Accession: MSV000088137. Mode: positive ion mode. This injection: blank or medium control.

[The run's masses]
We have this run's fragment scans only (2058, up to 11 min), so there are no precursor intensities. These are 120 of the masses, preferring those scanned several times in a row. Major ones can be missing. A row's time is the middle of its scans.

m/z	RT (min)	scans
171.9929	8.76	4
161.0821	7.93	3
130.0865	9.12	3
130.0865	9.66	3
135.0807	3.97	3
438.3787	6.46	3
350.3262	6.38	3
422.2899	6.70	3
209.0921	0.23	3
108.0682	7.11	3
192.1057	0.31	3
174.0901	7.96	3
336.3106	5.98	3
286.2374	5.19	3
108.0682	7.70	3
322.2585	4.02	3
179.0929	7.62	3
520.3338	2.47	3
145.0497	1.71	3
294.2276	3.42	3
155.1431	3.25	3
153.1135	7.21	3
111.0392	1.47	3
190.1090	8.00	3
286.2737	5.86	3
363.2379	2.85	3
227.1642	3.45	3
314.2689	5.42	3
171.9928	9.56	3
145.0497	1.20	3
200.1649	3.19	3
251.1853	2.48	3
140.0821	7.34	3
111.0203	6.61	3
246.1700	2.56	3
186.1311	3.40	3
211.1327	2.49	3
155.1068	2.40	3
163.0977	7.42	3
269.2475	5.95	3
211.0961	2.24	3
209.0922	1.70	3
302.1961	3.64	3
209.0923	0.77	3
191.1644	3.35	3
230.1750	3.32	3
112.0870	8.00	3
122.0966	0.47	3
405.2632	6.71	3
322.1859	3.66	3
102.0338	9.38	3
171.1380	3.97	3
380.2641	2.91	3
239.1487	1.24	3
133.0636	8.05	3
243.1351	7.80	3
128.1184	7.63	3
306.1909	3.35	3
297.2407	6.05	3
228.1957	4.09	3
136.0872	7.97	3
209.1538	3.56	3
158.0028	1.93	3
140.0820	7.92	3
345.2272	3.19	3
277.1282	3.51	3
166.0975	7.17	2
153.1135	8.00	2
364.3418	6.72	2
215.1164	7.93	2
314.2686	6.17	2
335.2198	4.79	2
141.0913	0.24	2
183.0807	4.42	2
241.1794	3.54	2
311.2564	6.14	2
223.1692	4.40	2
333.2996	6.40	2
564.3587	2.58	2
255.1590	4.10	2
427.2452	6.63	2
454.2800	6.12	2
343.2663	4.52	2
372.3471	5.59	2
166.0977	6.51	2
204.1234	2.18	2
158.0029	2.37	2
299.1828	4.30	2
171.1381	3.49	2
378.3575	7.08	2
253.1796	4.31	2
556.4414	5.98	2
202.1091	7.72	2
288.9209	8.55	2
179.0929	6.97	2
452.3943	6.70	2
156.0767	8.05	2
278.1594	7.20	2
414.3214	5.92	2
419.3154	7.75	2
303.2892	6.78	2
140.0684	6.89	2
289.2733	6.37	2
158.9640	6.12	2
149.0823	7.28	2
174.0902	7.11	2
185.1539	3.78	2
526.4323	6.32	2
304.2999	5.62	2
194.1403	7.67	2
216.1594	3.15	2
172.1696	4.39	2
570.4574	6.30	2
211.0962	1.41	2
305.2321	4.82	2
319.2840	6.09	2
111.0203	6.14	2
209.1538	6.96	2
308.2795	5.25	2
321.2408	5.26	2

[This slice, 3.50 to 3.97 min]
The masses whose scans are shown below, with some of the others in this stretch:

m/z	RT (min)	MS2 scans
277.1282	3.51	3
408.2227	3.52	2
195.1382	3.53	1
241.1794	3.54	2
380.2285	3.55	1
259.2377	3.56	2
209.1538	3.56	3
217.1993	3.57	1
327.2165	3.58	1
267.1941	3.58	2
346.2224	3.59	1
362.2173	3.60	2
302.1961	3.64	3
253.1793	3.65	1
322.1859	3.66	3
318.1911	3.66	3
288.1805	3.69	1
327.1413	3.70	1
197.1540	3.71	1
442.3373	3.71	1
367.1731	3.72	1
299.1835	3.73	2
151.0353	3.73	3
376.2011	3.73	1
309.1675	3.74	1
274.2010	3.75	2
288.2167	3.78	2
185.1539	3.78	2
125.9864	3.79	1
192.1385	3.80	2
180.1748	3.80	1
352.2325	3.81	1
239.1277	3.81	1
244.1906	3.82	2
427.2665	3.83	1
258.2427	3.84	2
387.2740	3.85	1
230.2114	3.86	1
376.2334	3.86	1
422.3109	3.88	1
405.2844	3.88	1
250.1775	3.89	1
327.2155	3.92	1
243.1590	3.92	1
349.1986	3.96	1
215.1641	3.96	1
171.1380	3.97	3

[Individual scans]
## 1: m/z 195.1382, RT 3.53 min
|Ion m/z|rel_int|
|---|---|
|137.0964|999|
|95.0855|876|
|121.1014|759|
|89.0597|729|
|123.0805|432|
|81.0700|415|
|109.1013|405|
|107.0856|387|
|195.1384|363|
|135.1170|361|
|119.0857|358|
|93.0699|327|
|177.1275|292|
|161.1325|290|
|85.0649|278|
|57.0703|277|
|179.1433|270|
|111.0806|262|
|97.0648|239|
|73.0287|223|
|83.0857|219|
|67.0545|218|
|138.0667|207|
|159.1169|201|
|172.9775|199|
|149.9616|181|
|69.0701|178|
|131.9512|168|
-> The ion is C12H19O2+. Estimated probability 1.00.
Peak assignments: 57.0703: C4H9+; 67.0545: C5H7+; 69.0701: C5H9+; 73.0287: C3H5O2+; 81.0700: C6H9+; 83.0857: C6H11+; 85.0649: C5H9O+; 93.0699: C7H9+; 95.0855: C7H11+; 97.0648: C6H9O+ (C6H10O lost); 107.0856: C8H11+ (C4H8O2 lost); 109.1013: C8H13+ (C4H6O2 lost); 111.0806: C7H11O+ (C5H8O lost); 119.0857: C9H11+ (C3H8O2 lost); 121.1014: C9H13+ (C3H6O2 lost); 135.1170: C10H15+ (C2H4O2 lost); 137.0964: C9H13O+ (C3H6O lost); 138.0667: C8H10O2+•; 159.1169: C12H15+ (2 H2O lost); 177.1275: C12H17O+ (H2O lost); 195.1384: C12H19O2+ (precursor)

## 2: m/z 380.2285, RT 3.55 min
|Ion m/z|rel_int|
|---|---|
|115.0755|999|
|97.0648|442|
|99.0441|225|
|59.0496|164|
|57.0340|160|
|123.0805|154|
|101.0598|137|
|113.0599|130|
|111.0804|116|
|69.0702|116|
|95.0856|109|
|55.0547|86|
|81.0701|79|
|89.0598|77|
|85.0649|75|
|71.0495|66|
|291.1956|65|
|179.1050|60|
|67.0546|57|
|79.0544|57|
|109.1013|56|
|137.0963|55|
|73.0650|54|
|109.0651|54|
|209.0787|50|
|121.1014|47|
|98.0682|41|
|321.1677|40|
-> Best ion formula, uncertain: C17H34NO8+. This ion alone may not settle the call. Estimated probability 0.74.
Peak assignments: 55.0547: C4H7+; 57.0340: C3H5O+; 59.0496: C3H7O+; 67.0546: C5H7+; 69.0702: C5H9+; 71.0495: C4H7O+; 73.0650: C4H9O+; 79.0544: C6H7+; 81.0701: C6H9+; 85.0649: C5H9O+; 89.0598: C4H9O2+; 95.0856: C7H11+; 97.0648: C6H9O+; 99.0441: C5H7O2+; 101.0598: C5H9O2+; 109.0651: C7H9O+; 109.1013: C8H13+; 111.0804: C7H11O+; 113.0599: C6H9O2+; 115.0755: C6H11O2+; 121.1014: C9H13+; 137.0963: C9H13O+

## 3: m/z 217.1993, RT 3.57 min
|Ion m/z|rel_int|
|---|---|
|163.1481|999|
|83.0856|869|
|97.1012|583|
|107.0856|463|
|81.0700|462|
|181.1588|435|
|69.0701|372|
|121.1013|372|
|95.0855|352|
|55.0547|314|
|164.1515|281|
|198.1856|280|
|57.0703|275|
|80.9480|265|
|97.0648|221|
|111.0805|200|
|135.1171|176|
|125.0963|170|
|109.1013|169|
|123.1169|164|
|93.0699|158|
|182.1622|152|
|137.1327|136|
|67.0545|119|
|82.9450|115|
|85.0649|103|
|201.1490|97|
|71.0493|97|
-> The ion is C12H26NO2+. The selected precursor is its M+1 isotope peak. Estimated probability 0.98.

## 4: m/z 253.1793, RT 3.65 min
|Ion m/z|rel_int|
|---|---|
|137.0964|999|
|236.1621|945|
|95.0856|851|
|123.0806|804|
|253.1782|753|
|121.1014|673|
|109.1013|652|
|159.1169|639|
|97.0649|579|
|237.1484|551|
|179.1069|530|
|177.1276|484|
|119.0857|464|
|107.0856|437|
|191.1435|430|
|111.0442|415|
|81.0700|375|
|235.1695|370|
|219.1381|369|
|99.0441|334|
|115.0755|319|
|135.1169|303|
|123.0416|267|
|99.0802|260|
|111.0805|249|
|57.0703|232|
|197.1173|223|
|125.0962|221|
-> Neutral losses: H2O to 235.1695, C4H8 to 197.1173. Small ions: 137.0964 C9H13O+, 135.1169 C10H15+, 125.0962 C8H13O+, 121.1014 C9H13+, 119.0857 C9H11+, 115.0755 C6H11O2+, 111.0805 C7H11O+, 111.0442 C6H7O2+, 109.1013 C8H13+, 107.0856 C8H11+, 99.0802 C6H11O+, 99.0441 C5H7O2+, 97.0649 C6H9O+, 95.0856 C7H11+, 81.0700 C6H9+, 57.0703 C4H9+.

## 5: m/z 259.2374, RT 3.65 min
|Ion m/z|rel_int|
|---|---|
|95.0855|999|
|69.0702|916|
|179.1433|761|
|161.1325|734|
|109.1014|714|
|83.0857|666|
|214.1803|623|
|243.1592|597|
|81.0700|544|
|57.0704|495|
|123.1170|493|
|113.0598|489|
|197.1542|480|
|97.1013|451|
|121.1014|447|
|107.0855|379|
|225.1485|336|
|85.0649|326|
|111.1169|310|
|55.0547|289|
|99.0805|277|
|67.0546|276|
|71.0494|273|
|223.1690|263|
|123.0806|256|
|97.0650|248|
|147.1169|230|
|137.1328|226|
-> Ranked ion formulas (unconfirmed): C14H31N2O2+ 0.10. Neutral losses: C2H7N to 214.1803. Small ions: 111.1169 C8H15+, 99.0805 C6H11O+, 97.1013 C7H13+, 85.0649 C5H9O+, 83.0857 C6H11+, 71.0494 C4H7O+, 69.0702 C5H9+, 57.0704 C4H9+, 55.0547 C4H7+.

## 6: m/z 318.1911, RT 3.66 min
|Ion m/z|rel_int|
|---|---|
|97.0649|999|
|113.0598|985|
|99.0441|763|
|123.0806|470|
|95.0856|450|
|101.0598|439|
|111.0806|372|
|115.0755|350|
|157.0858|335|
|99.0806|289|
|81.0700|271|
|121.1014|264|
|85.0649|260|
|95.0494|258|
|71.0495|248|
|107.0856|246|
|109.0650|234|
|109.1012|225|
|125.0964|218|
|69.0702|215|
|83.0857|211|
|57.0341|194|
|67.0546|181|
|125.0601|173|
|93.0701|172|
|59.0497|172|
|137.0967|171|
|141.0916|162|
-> The ion is C15H28NO6+. Estimated probability 0.96.
Peak assignments: 57.0341: C3H5O+; 59.0497: C3H7O+; 67.0546: C5H7+; 69.0702: C5H9+; 71.0495: C4H7O+; 81.0700: C6H9+; 83.0857: C6H11+; 85.0649: C5H9O+; 93.0701: C7H9+; 95.0494: C6H7O+; 95.0856: C7H11+; 97.0649: C6H9O+; 99.0441: C5H7O2+; 99.0806: C6H11O+; 101.0598: C5H9O2+; 107.0856: C8H11+; 109.0650: C7H9O+; 109.1012: C8H13+; 111.0806: C7H11O+; 113.0598: C6H9O2+; 115.0755: C6H11O2+; 121.1014: C9H13+; 125.0601: C7H9O2+; 125.0964: C8H13O+; 137.0967: C9H13O+; 141.0916: C8H13O2+; 157.0858: C8H13O3+

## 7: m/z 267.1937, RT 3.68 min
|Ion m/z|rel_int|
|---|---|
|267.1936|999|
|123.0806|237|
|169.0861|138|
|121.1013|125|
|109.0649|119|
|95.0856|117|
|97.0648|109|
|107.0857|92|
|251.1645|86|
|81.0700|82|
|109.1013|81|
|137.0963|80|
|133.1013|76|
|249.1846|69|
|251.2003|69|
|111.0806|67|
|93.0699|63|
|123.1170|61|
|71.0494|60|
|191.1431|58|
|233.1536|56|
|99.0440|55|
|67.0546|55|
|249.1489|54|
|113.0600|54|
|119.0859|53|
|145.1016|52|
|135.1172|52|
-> Best ion formula, uncertain: C14H28NaO3+. This ion alone may not settle the call. Estimated probability 0.89.
Peak assignments: 67.0546: C5H7+; 71.0494: C4H7O+; 81.0700: C6H9+; 93.0699: C7H9+; 95.0856: C7H11+; 97.0648: C6H9O+; 99.0440: C5H7O2+; 107.0857: C8H11+; 109.0649: C7H9O+; 109.1013: C8H13+; 111.0806: C7H11O+; 113.0600: C6H9O2+; 119.0859: C9H11+; 121.1013: C9H13+; 123.1170: C9H15+; 133.1013: C10H13+; 135.1172: C10H15+; 137.0963: C9H13O+; 267.1936: C14H28NaO3+ (precursor)

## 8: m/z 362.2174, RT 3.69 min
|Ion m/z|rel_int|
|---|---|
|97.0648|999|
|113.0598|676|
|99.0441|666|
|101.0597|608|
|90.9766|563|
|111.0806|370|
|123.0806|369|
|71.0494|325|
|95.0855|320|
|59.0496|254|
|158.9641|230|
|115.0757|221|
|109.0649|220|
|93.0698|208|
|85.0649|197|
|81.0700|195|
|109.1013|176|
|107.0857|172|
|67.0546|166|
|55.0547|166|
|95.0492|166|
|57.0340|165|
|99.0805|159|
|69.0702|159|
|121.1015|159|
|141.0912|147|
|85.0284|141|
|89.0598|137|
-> C17H32NO7+; most likely C17H28O7 as [M+NH4]+. No structure assigned. Estimated probability 0.85.
Peak assignments: 55.0547: C4H7+; 57.0340: C3H5O+; 59.0496: C3H7O+; 67.0546: C5H7+; 69.0702: C5H9+; 71.0494: C4H7O+; 81.0700: C6H9+; 85.0284: C4H5O2+; 85.0649: C5H9O+; 89.0598: C4H9O2+; 93.0698: C7H9+; 95.0492: C6H7O+; 95.0855: C7H11+; 97.0648: C6H9O+; 99.0441: C5H7O2+; 99.0805: C6H11O+; 101.0597: C5H9O2+; 107.0857: C8H11+; 109.0649: C7H9O+; 109.1013: C8H13+; 111.0806: C7H11O+; 113.0598: C6H9O2+; 115.0757: C6H11O2+; 121.1015: C9H13+; 141.0912: C8H13O2+

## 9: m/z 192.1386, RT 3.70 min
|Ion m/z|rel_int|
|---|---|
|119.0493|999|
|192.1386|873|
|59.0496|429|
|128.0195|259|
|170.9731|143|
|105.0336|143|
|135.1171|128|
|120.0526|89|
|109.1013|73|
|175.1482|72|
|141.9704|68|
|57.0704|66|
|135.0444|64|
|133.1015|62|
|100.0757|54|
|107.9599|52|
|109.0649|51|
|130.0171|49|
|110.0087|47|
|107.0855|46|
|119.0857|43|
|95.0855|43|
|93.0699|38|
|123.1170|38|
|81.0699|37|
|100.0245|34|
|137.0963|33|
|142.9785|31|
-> The ion is C12H18NO+. Estimated probability 0.98. Likely class: Benzene and substituted derivatives. A better scan would help confirm this.
Peak assignments: 57.0704: C4H9+; 59.0496: C3H7O+; 95.0855: C7H11+ (C5H7NO lost); 100.0757: C5H10NO+ (C7H8 lost); 105.0336: C7H5O+ (C5H13N lost); 107.0855: C8H11+ (C4H7NO lost); 109.0649: C7H9O+ (C5H9N lost); 109.1013: C8H13+ (C4H5NO lost); 119.0493: C8H7O+ (C4H11N lost); 119.0857: C9H11+ (C3H7NO lost); 133.1015: C10H13+ (C2H5NO lost); 135.1171: C10H15+ (C2H3NO lost); 192.1386: C12H18NO+ (precursor)

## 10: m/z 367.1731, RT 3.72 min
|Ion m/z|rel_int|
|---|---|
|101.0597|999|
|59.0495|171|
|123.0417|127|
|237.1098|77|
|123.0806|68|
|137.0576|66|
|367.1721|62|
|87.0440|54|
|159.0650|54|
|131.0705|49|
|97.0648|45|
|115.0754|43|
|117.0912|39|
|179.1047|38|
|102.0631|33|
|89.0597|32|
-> C17H28NaO7+; most likely C17H28O7 as [M+Na]+. No structure assigned. This ion alone may not settle the call. Estimated probability 0.80.
Peak assignments: 59.0495: C3H7O+; 87.0440: C4H7O2+; 97.0648: C6H9O+; 101.0597: C5H9O2+; 115.0754: C6H11O2+; 123.0417: C5H8NaO2+; 131.0705: C6H11O3+; 137.0576: C6H10NaO2+; 159.0650: C7H11O4+; 237.1098: C11H18NaO4+; 367.1721: C17H28NaO7+ (precursor)

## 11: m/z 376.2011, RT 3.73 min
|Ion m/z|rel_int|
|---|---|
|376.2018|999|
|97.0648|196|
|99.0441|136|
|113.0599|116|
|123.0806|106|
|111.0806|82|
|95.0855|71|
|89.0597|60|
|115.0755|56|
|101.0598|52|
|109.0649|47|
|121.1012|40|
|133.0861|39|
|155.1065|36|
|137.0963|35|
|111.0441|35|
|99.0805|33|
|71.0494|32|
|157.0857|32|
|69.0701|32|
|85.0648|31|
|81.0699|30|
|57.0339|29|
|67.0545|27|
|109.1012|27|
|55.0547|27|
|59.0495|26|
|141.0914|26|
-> Small ions: 157.0857 C8H13O3+, 155.1065 C9H15O2+, 141.0914 C8H13O2+, 137.0963 C9H13O+, 133.0861 C6H13O3+, 121.1012 C9H13+, 115.0755 C6H11O2+, 113.0599 C6H9O2+, 111.0806 C7H11O+, 111.0441 C6H7O2+, 109.1012 C8H13+, 109.0649 C7H9O+, 101.0598 C5H9O2+, 99.0805 C6H11O+, 99.0441 C5H7O2+, 97.0648 C6H9O+, 95.0855 C7H11+, 89.0597 C4H9O2+, 85.0648 C5H9O+, 81.0699 C6H9+, 71.0494 C4H7O+, 69.0701 C5H9+, 67.0545 C5H7+, 59.0495 C3H7O+, 57.0339 C3H5O+, 55.0547 C4H7+.

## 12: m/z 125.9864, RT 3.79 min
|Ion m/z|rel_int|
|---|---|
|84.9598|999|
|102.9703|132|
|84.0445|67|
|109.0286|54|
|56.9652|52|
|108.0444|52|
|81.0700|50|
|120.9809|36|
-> Reads as calcium adduct ion (CaC3H4NO2+). Estimated probability 0.65.

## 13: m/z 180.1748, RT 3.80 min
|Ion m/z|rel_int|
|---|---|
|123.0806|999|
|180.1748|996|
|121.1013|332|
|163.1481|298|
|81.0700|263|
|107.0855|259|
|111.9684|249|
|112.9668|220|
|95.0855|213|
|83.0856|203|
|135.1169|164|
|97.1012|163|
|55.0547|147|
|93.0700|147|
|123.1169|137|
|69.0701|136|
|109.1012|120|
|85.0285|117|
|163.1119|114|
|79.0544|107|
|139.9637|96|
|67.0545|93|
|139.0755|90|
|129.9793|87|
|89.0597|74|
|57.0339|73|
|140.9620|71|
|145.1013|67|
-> The ion is C12H22N+. Possibly formed in the source. Estimated probability 0.99.
Peak assignments: 55.0547: C4H7+; 67.0545: C5H7+; 69.0701: C5H9+; 79.0544: C6H7+; 81.0700: C6H9+ (C6H13N lost); 83.0856: C6H11+ (C6H11N lost); 93.0700: C7H9+ (C5H13N lost); 95.0855: C7H11+ (C5H11N lost); 97.1012: C7H13+ (C5H9N lost); 107.0855: C8H11+ (C4H11N lost); 109.1012: C8H13+ (C4H9N lost); 121.1013: C9H13+ (C3H9N lost); 123.1169: C9H15+ (C3H7N lost); 135.1169: C10H15+ (C2H7N lost); 163.1481: C12H19+ (NH3 lost); 180.1748: C12H22N+ (precursor)

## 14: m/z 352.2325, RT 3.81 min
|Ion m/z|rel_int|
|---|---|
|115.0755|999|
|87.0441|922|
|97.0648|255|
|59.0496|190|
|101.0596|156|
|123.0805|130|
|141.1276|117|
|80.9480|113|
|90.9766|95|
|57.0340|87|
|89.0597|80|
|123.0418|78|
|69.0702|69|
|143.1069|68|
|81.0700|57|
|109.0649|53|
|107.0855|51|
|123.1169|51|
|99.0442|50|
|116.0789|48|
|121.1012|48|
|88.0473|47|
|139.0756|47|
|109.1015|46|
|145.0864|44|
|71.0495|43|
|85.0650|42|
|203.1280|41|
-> Best ion formula, uncertain: C16H34NO7+. Estimated probability 0.58.
Peak assignments: 57.0340: C3H5O+; 59.0496: C3H7O+; 69.0702: C5H9+; 71.0495: C4H7O+; 81.0700: C6H9+; 85.0650: C5H9O+; 87.0441: C4H7O2+; 89.0597: C4H9O2+; 97.0648: C6H9O+; 99.0442: C5H7O2+; 101.0596: C5H9O2+; 107.0855: C8H11+; 109.0649: C7H9O+; 109.1015: C8H13+; 115.0755: C6H11O2+; 121.1012: C9H13+; 123.1169: C9H15+; 139.0756: C8H11O2+; 141.1276: C9H17O+; 143.1069: C8H15O2+; 145.0864: C7H13O3+; 203.1280: C10H19O4+

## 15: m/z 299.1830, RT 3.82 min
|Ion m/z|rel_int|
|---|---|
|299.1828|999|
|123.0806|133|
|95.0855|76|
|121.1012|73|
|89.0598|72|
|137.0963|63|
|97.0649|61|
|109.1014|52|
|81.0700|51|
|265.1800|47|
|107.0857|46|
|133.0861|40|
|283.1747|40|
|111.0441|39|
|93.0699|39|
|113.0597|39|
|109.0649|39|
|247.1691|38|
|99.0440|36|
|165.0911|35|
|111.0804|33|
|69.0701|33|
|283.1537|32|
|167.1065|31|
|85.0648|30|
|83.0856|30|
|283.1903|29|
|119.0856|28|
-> C14H28NaO5+; most likely C14H28O5 as [M+Na]+. No structure assigned. Estimated probability 0.84. Likely class: Fatty Acyls. This ion alone may not settle the call.
Peak assignments: 69.0701: C5H9+; 81.0700: C6H9+; 83.0856: C6H11+; 85.0648: C5H9O+; 89.0598: C4H9O2+; 93.0699: C7H9+; 95.0855: C7H11+; 97.0649: C6H9O+; 99.0440: C5H7O2+; 107.0857: C8H11+; 109.0649: C7H9O+; 109.1014: C8H13+; 111.0441: C6H7O2+; 111.0804: C7H11O+; 113.0597: C6H9O2+; 119.0856: C9H11+; 121.1012: C9H13+; 133.0861: C6H13O3+; 137.0963: C9H13O+; 299.1828: C14H28NaO5+ (precursor)

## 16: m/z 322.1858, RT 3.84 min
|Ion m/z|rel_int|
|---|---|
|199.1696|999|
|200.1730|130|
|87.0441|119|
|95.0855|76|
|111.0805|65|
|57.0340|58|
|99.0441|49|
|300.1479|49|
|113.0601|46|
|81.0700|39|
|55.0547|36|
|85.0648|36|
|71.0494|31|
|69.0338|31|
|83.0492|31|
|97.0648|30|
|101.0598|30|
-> C14H28NO7+; most likely C14H24O7 as [M+NH4]+. No structure assigned. Estimated probability 0.80.
Peak assignments: 57.0340: C3H5O+; 87.0441: C4H7O2+; 95.0855: C7H11+; 99.0441: C5H7O2+; 111.0805: C7H11O+; 113.0601: C6H9O2+; 199.1696: C12H23O2+

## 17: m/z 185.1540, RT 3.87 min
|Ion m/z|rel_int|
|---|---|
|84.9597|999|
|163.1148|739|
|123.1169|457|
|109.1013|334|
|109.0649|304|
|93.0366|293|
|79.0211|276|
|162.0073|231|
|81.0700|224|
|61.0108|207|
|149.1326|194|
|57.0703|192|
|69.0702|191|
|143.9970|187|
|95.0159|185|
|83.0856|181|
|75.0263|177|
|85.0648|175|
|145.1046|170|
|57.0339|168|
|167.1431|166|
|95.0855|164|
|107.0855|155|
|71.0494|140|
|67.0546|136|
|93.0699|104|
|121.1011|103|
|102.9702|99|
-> C11H21O2+; most likely C11H20O2 as [M+H]+. No structure assigned. Some main peaks are unassigned, so the spectrum may be mixed.

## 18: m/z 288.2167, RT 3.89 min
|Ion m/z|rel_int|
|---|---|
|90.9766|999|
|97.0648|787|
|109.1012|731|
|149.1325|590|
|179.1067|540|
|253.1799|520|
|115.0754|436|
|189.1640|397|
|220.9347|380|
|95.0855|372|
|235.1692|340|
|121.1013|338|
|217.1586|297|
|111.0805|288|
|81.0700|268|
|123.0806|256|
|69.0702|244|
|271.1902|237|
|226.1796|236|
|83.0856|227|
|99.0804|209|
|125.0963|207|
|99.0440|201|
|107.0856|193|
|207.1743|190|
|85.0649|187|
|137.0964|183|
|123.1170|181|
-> The ion is C15H30NO4+. Estimated probability 0.93.
Peak assignments: 69.0702: C5H9+; 81.0700: C6H9+; 83.0856: C6H11+; 85.0649: C5H9O+; 95.0855: C7H11+; 97.0648: C6H9O+; 99.0440: C5H7O2+; 99.0804: C6H11O+; 107.0856: C8H11+; 109.1012: C8H13+; 111.0805: C7H11O+; 115.0754: C6H11O2+; 121.1013: C9H13+; 123.1170: C9H15+; 125.0963: C8H13O+; 137.0964: C9H13O+; 149.1325: C11H17+; 189.1640: C14H21+; 207.1743: C14H23O+; 217.1586: C15H21O+; 226.1796: C13H24NO2+ (C2H6O2 lost); 235.1692: C15H23O2+ (2 H2O + NH3 lost); 253.1799: C15H25O3+ (H2O + NH3 lost); 271.1902: C15H27O4+ (NH3 lost)

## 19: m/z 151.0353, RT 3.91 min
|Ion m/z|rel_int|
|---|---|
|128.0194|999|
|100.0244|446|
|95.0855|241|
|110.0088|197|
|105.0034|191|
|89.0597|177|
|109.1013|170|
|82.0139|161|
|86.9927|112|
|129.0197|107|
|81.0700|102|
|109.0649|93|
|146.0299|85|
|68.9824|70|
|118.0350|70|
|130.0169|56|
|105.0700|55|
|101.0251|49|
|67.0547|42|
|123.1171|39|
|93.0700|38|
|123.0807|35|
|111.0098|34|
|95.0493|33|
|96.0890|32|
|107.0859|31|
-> Reads as magnesium adduct ion (MgC5H7N2O2+). Estimated probability 0.79.

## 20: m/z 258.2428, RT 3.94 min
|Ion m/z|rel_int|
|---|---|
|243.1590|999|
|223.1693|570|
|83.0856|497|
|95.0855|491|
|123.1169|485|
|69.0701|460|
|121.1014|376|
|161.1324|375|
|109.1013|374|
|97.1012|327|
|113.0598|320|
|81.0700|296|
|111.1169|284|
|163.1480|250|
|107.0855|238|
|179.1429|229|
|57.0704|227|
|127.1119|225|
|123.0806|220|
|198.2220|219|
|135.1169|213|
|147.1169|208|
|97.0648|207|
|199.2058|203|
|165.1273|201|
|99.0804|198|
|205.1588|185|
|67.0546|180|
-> Best ion formula, uncertain: C15H32NO2+. Estimated probability 0.87.
Peak assignments: 57.0704: C4H9+; 67.0546: C5H7+; 69.0701: C5H9+; 81.0700: C6H9+; 83.0856: C6H11+; 95.0855: C7H11+; 97.0648: C6H9O+; 97.1012: C7H13+; 99.0804: C6H11O+; 107.0855: C8H11+; 109.1013: C8H13+; 111.1169: C8H15+; 113.0598: C6H9O2+; 121.1014: C9H13+; 123.1169: C9H15+; 127.1119: C8H15O+; 135.1169: C10H15+; 163.1480: C12H19+; 198.2220: C13H28N+ (C2H4O2 lost); 199.2058: C13H27O+ (C2H5NO lost)

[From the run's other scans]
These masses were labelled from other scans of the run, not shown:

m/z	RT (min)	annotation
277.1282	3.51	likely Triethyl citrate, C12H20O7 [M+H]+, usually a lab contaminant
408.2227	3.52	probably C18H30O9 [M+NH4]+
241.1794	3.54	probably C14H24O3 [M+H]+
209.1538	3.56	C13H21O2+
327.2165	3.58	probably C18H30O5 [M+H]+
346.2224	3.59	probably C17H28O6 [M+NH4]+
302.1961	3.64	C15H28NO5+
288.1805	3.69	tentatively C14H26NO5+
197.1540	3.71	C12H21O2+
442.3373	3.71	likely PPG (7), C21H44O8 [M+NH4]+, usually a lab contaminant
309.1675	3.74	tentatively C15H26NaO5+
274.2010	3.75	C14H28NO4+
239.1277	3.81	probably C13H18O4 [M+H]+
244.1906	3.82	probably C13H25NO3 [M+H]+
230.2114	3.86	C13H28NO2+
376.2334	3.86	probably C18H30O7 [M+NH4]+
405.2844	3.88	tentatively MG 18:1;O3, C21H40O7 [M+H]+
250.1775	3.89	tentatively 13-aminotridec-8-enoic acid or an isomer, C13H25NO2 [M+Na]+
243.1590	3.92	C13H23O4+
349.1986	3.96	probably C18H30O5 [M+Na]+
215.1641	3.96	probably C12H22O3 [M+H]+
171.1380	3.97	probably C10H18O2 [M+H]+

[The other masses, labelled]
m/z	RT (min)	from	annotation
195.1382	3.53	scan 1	C12H19O2+
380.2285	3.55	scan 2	tentatively C17H34NO8+
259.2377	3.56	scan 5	unknown
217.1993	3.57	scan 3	perhaps an isotope peak of C12H26NO2+
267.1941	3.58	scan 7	tentatively C14H28NaO3+
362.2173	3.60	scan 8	probably C17H28O7 [M+NH4]+
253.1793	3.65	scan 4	unknown
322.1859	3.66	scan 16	probably C14H24O7 [M+NH4]+
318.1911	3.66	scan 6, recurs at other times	C15H28NO6+ (perhaps background, or a peak's tail)
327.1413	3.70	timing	probably [M+Na]+ of the molecule that gives 322.1859 (C14H24O7)
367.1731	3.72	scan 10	probably C17H28O7 [M+Na]+
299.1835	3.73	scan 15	probably C14H28O5 [M+Na]+
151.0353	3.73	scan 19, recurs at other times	probably a magnesium adduct ion (perhaps background, or a peak's tail)
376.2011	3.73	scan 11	unknown
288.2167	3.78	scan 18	C15H30NO4+
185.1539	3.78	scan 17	probably C11H20O2 [M+H]+ (the spectrum may be mixed)
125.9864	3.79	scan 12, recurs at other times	probably a calcium adduct ion (perhaps background, or a peak's tail)
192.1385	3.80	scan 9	probably C12H18NO+
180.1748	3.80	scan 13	C12H22N+
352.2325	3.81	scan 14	tentatively C16H34NO7+
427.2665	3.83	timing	probably [M+Na]+ of the molecule that gives 405.2844 (tentatively MG 18:1;O3)
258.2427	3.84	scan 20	tentatively C15H32NO2+
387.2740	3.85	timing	probably [M+H-H2O]+ of the molecule that gives 405.2844 (tentatively MG 18:1;O3)
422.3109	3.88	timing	probably [M+NH4]+ of the molecule that gives 405.2844 (tentatively MG 18:1;O3)
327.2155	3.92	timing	probably [M+H]+ of the molecule that gives 349.1986 (C18H30O5)

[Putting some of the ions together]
- At 3.66 min, 2 masses probably come from one molecule, C14H24O7: 322.1859 [M+NH4]+ and 327.1413 [M+Na]+.
- At 3.88 min, 4 masses probably come from one molecule, tentatively MG 18:1;O3 (C21H40O7): 405.2844 [M+H]+, 427.2665 [M+Na]+, 422.3109 [M+NH4]+ and 387.2740 [M+H-H2O]+.
- At 3.96 min, 2 masses probably come from one molecule, C18H30O5: 349.1986 [M+Na]+ and 327.2155 [M+H]+.